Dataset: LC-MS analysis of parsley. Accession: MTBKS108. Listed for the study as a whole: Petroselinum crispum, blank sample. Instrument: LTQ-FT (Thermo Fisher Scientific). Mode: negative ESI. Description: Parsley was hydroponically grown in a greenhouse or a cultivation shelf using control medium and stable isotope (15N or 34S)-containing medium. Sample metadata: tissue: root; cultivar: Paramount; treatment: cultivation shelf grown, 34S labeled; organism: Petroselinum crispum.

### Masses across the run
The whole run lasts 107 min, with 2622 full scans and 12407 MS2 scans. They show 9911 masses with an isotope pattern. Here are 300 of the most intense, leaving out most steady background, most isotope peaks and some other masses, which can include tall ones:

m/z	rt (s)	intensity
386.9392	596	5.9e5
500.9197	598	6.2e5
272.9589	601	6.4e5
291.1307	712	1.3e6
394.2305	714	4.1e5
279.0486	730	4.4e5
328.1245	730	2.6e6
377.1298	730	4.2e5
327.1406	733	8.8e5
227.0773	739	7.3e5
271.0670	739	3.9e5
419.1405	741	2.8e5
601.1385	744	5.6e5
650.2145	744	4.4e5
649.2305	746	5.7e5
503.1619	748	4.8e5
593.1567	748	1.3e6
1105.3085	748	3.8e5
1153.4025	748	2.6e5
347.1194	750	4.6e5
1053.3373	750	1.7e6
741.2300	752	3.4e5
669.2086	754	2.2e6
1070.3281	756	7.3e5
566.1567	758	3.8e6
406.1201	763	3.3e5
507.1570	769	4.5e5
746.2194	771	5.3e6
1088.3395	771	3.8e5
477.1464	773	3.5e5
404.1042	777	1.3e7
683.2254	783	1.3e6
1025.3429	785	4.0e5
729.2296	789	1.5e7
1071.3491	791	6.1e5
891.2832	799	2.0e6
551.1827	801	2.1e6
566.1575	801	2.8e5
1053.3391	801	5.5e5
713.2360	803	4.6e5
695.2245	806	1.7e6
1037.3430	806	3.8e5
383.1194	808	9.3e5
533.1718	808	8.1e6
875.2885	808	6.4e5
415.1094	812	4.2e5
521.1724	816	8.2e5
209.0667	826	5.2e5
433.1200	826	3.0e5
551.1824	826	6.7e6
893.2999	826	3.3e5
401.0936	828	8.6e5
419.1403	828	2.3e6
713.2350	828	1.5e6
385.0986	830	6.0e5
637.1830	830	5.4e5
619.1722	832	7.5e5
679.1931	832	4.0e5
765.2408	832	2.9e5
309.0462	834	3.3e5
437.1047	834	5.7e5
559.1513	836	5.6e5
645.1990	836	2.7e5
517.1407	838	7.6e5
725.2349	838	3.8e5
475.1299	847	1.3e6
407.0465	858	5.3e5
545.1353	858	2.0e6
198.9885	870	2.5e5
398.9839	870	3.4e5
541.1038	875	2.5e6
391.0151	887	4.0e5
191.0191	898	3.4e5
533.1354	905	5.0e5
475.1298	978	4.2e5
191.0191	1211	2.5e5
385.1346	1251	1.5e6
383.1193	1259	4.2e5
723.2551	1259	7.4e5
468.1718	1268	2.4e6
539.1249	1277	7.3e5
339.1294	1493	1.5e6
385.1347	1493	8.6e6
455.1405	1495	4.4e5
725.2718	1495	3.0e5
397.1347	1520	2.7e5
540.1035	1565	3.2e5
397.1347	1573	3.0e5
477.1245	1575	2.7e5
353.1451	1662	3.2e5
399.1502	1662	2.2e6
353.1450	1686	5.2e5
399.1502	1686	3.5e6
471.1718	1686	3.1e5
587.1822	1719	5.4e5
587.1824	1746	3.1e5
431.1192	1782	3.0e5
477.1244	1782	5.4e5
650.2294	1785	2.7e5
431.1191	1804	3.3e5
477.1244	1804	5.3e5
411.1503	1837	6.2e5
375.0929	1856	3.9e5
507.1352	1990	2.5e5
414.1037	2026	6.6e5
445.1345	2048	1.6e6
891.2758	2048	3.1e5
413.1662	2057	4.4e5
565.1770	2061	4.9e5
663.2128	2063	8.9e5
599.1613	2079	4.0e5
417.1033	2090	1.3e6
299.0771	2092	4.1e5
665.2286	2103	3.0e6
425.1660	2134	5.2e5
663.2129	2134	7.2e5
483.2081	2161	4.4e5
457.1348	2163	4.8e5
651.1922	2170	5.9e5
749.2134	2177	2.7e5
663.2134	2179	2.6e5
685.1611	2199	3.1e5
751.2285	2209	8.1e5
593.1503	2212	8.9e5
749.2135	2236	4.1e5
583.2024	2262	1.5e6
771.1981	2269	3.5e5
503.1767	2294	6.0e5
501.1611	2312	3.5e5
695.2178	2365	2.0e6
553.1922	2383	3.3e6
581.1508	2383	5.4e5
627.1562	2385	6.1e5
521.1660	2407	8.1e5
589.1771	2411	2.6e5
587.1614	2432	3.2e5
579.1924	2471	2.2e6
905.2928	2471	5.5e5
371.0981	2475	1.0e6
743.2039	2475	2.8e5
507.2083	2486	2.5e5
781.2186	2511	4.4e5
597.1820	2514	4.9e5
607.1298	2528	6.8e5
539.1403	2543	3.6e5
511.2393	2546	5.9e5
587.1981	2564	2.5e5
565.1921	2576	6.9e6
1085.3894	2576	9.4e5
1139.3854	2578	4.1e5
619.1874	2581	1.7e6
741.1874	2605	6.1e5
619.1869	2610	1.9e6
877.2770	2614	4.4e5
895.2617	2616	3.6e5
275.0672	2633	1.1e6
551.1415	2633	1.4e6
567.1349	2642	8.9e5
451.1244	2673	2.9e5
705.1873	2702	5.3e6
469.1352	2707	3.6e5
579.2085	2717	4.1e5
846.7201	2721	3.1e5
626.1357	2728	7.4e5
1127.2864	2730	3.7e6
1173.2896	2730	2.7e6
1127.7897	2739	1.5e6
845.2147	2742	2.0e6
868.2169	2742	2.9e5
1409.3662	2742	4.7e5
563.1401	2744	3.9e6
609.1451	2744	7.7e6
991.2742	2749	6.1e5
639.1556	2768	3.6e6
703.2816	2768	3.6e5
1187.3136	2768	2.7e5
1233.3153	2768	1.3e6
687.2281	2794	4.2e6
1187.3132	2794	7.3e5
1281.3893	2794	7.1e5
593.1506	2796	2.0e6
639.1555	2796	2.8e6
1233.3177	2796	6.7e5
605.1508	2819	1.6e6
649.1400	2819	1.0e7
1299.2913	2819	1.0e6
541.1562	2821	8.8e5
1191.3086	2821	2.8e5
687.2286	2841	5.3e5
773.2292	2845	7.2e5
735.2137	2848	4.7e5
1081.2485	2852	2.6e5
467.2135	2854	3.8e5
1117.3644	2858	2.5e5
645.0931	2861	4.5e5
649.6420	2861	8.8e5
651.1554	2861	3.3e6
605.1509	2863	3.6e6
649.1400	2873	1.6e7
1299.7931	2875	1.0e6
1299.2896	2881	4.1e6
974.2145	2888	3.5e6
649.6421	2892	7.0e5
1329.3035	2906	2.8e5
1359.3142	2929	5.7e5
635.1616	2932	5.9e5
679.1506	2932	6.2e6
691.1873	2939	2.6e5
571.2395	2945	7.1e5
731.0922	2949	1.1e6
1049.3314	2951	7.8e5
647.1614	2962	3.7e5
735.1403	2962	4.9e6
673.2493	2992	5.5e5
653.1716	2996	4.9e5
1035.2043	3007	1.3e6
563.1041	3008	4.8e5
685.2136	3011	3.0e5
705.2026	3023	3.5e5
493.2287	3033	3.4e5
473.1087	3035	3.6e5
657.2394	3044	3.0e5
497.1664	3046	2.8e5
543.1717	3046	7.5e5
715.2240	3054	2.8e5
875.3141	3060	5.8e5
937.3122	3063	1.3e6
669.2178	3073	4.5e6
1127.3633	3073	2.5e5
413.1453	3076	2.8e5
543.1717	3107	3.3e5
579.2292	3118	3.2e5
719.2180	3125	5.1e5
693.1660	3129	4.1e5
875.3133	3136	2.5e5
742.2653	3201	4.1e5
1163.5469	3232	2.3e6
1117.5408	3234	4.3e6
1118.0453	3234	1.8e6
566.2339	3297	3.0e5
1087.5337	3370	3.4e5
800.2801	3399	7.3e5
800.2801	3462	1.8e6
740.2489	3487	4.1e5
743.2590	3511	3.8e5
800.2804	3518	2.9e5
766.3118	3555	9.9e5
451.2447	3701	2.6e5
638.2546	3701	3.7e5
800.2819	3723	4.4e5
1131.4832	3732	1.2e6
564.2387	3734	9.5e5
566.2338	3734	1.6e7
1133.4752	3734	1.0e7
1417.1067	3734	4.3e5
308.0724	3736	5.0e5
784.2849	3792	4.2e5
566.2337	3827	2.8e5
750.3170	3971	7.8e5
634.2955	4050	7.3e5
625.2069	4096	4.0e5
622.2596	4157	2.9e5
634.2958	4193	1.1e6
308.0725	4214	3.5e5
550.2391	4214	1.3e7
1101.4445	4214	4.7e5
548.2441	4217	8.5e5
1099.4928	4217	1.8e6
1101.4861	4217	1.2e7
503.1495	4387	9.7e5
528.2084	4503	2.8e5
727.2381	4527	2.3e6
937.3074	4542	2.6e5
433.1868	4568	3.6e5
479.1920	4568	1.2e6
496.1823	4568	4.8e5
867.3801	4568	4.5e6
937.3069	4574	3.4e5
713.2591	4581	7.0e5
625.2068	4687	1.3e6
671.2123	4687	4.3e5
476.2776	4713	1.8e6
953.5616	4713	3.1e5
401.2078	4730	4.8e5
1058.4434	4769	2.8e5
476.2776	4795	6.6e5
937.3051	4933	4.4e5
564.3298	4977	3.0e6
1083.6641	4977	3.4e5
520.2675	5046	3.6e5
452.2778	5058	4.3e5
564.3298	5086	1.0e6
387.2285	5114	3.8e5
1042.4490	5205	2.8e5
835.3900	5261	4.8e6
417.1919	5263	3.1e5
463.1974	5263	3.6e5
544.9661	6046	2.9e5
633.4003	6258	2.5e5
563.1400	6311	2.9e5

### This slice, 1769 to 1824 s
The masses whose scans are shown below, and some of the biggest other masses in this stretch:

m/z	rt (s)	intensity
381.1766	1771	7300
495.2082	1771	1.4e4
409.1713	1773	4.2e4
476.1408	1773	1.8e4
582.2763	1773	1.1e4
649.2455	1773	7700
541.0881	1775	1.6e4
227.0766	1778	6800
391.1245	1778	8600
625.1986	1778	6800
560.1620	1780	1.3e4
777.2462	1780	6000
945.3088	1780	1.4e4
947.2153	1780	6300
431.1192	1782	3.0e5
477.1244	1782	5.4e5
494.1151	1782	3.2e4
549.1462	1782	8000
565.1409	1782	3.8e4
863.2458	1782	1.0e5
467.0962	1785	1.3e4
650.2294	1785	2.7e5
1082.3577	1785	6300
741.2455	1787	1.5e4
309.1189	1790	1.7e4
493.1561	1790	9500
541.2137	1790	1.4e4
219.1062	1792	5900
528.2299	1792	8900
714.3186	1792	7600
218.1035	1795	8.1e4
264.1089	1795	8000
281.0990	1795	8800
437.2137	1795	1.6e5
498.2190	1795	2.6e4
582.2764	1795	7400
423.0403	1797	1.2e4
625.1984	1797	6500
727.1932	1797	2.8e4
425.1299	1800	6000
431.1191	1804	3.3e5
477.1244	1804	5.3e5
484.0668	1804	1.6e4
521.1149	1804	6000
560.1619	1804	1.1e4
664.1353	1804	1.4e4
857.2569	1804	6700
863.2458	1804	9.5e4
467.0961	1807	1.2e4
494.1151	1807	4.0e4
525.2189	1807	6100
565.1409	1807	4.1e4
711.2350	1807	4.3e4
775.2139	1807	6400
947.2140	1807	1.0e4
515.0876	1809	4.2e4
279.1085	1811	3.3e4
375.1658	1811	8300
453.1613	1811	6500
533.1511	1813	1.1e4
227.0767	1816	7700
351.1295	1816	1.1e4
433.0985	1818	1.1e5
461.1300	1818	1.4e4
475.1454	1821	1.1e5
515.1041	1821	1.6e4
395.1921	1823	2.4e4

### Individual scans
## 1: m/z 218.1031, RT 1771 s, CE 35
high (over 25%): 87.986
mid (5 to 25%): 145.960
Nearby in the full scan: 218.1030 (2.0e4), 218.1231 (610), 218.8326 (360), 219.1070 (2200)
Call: Tentative composition C9H16NO5-. This scan alone may not settle the call. Much of the strong signal is not assigned to this ion.

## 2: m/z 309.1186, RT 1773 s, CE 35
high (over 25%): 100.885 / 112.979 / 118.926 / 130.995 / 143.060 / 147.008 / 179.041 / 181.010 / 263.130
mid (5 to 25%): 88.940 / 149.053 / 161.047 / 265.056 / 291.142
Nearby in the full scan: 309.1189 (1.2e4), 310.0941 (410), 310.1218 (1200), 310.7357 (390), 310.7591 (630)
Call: Composition C12H21O9-; not identified further. This scan alone may not settle the call. Much of the strong signal is not assigned to this ion.

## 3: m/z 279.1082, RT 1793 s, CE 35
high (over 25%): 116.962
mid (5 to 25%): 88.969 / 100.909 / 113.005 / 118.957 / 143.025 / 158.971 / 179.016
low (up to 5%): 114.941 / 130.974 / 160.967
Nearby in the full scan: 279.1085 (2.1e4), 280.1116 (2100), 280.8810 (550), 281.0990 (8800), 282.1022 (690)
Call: Composition C11H19O8-; not identified further. This scan alone may not settle the call. Much of the strong signal is not assigned to this ion.

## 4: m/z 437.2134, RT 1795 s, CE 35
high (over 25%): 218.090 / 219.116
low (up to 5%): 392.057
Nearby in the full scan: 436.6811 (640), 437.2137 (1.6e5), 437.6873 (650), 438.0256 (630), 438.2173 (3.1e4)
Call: Tentative composition C18H33N2O10-. This ion alone may not settle the call.

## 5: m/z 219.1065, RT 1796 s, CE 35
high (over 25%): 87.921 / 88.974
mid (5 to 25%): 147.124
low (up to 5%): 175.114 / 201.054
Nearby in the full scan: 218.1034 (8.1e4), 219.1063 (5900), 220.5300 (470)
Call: Tentative composition C9H16NO5-. What was isolated is the M+1 isotope of that ion.

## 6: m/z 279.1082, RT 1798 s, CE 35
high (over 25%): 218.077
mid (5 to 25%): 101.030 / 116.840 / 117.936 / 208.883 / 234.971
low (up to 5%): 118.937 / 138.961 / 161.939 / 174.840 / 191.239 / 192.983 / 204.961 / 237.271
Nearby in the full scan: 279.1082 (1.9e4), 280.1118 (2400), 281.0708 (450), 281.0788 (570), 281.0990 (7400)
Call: Composition C11H19O8-; not identified further. This scan alone may not settle the call. Much of the strong signal is not assigned to this ion.

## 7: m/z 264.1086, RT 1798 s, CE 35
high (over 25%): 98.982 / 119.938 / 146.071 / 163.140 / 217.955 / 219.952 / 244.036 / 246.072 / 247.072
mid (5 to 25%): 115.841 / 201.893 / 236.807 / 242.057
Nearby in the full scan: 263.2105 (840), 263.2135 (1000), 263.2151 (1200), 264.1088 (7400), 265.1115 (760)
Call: This mass peaks at the same time as that of scan 1, and together they fit one molecule, C9H17NO5, as [M-H]- there and [M+HCOO]- here. So this ion is probably C10H18NO7-.

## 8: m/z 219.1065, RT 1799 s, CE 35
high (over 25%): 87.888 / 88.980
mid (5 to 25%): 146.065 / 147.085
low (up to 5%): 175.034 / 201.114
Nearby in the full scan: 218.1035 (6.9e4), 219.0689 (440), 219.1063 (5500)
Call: Tentative composition C9H16NO5-. What was isolated is the M+1 isotope of that ion.

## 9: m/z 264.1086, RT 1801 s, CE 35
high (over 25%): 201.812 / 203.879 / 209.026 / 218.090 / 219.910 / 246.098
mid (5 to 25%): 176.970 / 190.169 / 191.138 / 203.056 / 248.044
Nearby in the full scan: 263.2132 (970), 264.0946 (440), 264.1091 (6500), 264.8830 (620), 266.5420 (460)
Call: This mass peaks at the same time as that of scan 1, and together they fit one molecule, C9H17NO5, as [M-H]- there and [M+HCOO]- here. So this ion is probably C10H18NO7-.

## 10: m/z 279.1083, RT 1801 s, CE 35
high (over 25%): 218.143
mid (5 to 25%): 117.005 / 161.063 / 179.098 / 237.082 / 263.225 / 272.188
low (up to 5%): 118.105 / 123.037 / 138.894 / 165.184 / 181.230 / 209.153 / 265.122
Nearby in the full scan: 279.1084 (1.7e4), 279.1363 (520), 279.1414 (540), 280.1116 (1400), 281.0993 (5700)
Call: Composition C11H19O8-; not identified further. This scan alone may not settle the call. Much of the strong signal is not assigned to this ion.

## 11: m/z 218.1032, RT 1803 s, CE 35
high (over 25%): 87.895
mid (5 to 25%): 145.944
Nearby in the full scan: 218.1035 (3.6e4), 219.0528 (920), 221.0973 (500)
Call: Tentative composition C9H16NO5-. Much of the strong signal is not assigned to this ion.

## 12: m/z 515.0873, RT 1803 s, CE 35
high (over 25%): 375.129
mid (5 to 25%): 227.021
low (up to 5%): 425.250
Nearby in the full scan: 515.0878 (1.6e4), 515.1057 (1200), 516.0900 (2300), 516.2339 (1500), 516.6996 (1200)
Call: Formula candidates: C13H29N2O13P2S- 0.25. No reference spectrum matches.

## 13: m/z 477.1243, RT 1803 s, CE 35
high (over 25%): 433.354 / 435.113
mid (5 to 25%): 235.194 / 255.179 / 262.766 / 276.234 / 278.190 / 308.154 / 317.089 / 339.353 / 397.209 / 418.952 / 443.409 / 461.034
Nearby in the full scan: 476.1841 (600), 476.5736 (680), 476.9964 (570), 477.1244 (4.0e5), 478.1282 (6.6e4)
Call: Tentative composition C19H25O14-. This ion alone may not settle the call. Much of the strong signal is not assigned to this ion.

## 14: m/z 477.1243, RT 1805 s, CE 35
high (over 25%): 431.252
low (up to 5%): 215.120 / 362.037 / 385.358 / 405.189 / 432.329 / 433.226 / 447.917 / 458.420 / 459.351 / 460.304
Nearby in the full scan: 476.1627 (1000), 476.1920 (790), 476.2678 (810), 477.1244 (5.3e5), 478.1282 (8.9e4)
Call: Tentative composition C19H25O14-. This ion alone may not settle the call. Much of the strong signal is not assigned to this ion.

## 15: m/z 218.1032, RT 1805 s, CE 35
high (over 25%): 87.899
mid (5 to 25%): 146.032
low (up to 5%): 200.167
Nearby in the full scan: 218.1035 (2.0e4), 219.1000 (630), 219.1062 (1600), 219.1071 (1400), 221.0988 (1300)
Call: Tentative composition C9H16NO5-. Much of the strong signal is not assigned to this ion.

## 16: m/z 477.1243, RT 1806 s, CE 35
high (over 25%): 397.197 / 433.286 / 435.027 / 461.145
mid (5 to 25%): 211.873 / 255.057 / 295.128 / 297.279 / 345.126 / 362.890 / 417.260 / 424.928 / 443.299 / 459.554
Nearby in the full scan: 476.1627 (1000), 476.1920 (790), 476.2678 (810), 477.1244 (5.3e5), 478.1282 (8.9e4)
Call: Tentative composition C19H25O14-. This ion alone may not settle the call. Much of the strong signal is not assigned to this ion.

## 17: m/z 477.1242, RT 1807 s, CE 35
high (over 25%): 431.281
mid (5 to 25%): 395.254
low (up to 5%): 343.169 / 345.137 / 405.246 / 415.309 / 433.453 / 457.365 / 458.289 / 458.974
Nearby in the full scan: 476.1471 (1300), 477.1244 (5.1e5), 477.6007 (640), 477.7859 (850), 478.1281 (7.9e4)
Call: Tentative composition C19H25O14-. This ion alone may not settle the call. Much of the strong signal is not assigned to this ion.

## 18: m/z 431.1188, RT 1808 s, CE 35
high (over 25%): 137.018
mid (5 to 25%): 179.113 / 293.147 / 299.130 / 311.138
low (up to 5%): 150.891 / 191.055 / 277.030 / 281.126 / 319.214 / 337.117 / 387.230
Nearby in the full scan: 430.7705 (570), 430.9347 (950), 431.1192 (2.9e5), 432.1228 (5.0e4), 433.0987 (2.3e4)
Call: Appears at about the same time as scan 13, and the two masses fit one molecule, C18H24O12, as [M+HCOO]- there and [M-H]- here. So this ion is probably C18H23O12-.

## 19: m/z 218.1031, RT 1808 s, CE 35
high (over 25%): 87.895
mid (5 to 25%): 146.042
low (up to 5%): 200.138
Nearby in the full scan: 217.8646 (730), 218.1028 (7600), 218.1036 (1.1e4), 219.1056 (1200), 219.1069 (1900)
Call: Tentative composition C9H16NO5-. Much of the strong signal is not assigned to this ion.

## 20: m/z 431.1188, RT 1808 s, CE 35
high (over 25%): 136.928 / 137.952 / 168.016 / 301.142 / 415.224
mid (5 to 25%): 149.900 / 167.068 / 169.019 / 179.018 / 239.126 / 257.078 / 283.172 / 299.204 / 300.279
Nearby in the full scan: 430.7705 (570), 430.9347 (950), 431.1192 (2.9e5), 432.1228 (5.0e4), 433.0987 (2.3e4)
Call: Elutes with scan 13, and the two masses fit one molecule, C18H24O12, as [M+HCOO]- there and [M-H]- here. So this ion is probably C18H23O12-.

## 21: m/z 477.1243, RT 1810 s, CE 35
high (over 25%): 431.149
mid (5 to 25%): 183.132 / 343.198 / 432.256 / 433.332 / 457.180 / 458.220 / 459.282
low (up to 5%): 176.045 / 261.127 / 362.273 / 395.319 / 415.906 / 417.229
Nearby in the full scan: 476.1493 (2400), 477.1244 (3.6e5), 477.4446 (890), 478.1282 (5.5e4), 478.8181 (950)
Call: Tentative composition C19H25O14-. This ion alone may not settle the call. Much of the strong signal is not assigned to this ion.

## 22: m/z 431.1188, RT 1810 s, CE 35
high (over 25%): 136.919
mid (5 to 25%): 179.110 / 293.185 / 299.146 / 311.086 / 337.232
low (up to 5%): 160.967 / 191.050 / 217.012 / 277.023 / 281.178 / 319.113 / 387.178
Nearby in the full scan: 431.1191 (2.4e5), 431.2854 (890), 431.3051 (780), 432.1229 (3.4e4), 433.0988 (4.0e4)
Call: Appears at about the same time as scan 13, and together they fit one molecule, C18H24O12, as [M+HCOO]- there and [M-H]- here. The ion is then C18H23O12-.

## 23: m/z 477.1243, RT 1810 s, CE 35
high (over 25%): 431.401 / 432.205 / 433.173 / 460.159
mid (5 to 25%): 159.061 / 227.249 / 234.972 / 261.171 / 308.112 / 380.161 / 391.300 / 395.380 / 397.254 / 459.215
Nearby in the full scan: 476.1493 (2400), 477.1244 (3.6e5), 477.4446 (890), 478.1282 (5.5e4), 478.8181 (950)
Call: Tentative composition C19H25O14-. This ion alone may not settle the call. Much of the strong signal is not assigned to this ion.

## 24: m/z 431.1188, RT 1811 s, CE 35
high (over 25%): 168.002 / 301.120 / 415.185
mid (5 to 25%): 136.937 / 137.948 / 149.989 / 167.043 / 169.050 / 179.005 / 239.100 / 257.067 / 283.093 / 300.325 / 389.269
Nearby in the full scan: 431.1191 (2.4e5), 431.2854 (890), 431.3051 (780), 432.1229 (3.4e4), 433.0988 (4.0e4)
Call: Appears at about the same time as scan 13, and together they fit one molecule, C18H24O12, as [M+HCOO]- there and [M-H]- here. That would make the ion C18H23O12-.

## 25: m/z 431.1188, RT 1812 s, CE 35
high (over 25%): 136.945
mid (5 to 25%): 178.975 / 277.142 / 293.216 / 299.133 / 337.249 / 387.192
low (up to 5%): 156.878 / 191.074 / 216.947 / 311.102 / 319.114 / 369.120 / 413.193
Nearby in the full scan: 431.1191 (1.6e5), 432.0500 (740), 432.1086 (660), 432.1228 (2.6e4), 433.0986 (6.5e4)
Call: Appears at about the same time as scan 13, and the two masses fit one molecule, C18H24O12, as [M+HCOO]- there and [M-H]- here. The ion is then C18H23O12-.

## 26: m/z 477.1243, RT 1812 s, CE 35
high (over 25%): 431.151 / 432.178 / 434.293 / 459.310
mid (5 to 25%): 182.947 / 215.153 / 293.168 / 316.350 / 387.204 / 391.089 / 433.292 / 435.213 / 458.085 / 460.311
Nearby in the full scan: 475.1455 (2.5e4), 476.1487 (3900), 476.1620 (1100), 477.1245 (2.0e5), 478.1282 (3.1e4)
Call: Tentative composition C19H25O14-. This ion alone may not settle the call. Much of the strong signal is not assigned to this ion.

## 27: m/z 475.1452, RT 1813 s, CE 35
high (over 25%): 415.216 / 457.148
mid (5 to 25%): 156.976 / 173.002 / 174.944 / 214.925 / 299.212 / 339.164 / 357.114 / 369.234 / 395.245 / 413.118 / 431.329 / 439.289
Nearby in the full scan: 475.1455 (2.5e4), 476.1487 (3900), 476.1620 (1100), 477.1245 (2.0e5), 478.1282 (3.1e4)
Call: Composition C20H27O13-; not identified further. This scan alone may not settle the call. Much of the strong signal is not assigned to this ion.

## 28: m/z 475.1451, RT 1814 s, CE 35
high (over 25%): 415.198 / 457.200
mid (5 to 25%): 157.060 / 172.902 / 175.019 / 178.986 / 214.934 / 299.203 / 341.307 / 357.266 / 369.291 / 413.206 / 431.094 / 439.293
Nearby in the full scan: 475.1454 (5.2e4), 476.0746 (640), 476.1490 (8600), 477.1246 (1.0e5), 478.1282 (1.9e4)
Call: Composition C20H27O13-; not identified further. This scan alone may not settle the call. Much of the strong signal is not assigned to this ion.

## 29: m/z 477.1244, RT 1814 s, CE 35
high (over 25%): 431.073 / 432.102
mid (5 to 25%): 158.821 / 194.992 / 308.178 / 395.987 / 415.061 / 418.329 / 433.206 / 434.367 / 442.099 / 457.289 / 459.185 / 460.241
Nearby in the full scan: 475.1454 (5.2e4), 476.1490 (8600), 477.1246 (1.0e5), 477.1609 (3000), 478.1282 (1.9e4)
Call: Tentative composition C19H25O14-. This ion alone may not settle the call. Much of the strong signal is not assigned to this ion.

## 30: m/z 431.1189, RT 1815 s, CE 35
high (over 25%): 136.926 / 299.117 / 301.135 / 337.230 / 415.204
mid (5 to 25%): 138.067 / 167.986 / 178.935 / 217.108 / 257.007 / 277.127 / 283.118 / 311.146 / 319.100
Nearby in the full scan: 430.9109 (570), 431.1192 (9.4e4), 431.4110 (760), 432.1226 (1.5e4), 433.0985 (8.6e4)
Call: Elutes with scan 13, and the two masses fit one molecule, C18H24O12, as [M+HCOO]- there and [M-H]- here. That would make the ion C18H23O12-.

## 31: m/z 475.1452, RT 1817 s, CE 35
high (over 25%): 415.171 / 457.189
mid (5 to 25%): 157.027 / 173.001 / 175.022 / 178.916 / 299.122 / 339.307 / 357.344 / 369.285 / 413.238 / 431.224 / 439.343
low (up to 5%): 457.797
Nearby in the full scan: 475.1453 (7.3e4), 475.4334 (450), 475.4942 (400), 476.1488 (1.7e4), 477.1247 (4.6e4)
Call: Composition C20H27O13-; not identified further. This scan alone may not settle the call. Much of the strong signal is not assigned to this ion.

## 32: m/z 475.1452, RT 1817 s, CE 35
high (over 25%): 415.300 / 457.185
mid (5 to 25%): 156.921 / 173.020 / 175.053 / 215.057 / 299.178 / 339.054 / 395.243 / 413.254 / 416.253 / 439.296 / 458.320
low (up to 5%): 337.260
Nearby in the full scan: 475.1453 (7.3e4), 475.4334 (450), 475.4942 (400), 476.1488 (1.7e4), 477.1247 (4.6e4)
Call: Composition C20H27O13-; not identified further. This scan alone may not settle the call. Much of the strong signal is not assigned to this ion.

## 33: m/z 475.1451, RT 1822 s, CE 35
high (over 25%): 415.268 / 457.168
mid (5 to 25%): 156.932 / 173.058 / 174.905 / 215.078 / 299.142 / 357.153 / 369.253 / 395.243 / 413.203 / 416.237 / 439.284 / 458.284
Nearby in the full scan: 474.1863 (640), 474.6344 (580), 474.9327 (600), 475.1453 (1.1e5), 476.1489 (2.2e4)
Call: Composition C20H27O13-; not identified further. This scan alone may not settle the call. Much of the strong signal is not assigned to this ion.

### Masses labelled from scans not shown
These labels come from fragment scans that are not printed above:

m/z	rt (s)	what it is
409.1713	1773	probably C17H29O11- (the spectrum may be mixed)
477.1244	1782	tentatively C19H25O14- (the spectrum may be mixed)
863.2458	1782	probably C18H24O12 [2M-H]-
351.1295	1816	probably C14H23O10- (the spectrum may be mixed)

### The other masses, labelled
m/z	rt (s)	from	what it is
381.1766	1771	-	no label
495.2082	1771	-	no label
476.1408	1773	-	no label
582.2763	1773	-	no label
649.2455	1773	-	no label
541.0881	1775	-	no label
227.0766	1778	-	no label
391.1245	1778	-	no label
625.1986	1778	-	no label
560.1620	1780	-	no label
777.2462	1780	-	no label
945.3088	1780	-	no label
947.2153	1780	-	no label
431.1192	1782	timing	probably [M-H]- of the molecule that gives 477.1244 (tentatively C18H24O12)
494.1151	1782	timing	probably [M+NO3]- of the molecule that gives 477.1244 (tentatively C18H24O12)
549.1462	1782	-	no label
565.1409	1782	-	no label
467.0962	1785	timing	probably [M+Cl]- of the molecule that gives 477.1244 (tentatively C18H24O12)
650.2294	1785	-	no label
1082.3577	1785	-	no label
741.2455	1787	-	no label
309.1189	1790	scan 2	probably C12H21O9- (the spectrum may be mixed)
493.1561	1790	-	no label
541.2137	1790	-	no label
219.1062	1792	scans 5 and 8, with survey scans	probably an isotope peak of 218.1035
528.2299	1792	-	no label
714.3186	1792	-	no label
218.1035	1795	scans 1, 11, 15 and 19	tentatively C9H16NO5- (the spectrum may be mixed), which with 264.1089 and 281.0990 fits [M-H]- of C9H17NO5
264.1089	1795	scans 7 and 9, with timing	probably [M+HCOO]- of the molecule that gives 218.1035 (tentatively C9H17NO5)
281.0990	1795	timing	probably [M+NO3]- of the molecule that gives 218.1035 (tentatively C9H17NO5)
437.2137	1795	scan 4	tentatively C18H33N2O10-
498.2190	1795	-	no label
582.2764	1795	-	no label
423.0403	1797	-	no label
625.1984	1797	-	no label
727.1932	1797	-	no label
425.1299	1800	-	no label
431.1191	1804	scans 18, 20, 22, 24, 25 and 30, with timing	probably [M-H]- of the molecule that gives 477.1244 (tentatively C18H24O12)
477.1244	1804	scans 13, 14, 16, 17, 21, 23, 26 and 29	tentatively C19H25O14- (the spectrum may be mixed), which with 431.1191, 467.0961, 494.1151 and 863.2458 fits [M+HCOO]- of C18H24O12
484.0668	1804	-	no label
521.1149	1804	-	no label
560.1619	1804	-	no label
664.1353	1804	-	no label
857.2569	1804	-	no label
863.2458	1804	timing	probably [2M-H]- of the molecule that gives 477.1244 (tentatively C18H24O12)
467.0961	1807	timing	probably [M+Cl]- of the molecule that gives 477.1244 (tentatively C18H24O12)
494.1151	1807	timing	probably [M+NO3]- of the molecule that gives 477.1244 (tentatively C18H24O12)
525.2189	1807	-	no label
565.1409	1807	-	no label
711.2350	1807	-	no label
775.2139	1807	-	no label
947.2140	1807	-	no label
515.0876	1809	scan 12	no label
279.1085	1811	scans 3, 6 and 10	probably C11H19O8- (the spectrum may be mixed)
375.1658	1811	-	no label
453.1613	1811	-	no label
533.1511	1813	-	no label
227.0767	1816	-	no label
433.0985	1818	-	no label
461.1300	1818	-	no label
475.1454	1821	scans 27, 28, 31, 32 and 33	probably C20H27O13- (the spectrum may be mixed)
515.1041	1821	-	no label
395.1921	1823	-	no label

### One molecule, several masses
- At 1782 s, 4 masses probably come from one molecule, C18H24O12: 477.1244 [M+HCOO]-, 431.1192 [M-H]-, 467.0962 [M+Cl]- and 494.1151 [M+NO3]-.
- At 1795 s, 3 masses probably come from one molecule, C9H17NO5: 218.1035 [M-H]-, 264.1089 [M+HCOO]- and 281.0990 [M+NO3]-.
- At 1804 s, 5 masses probably come from one molecule, C18H24O12: 477.1244 [M+HCOO]-, 431.1191 [M-H]-, 467.0961 [M+Cl]-, 494.1151 [M+NO3]- and 863.2458 [2M-H]-.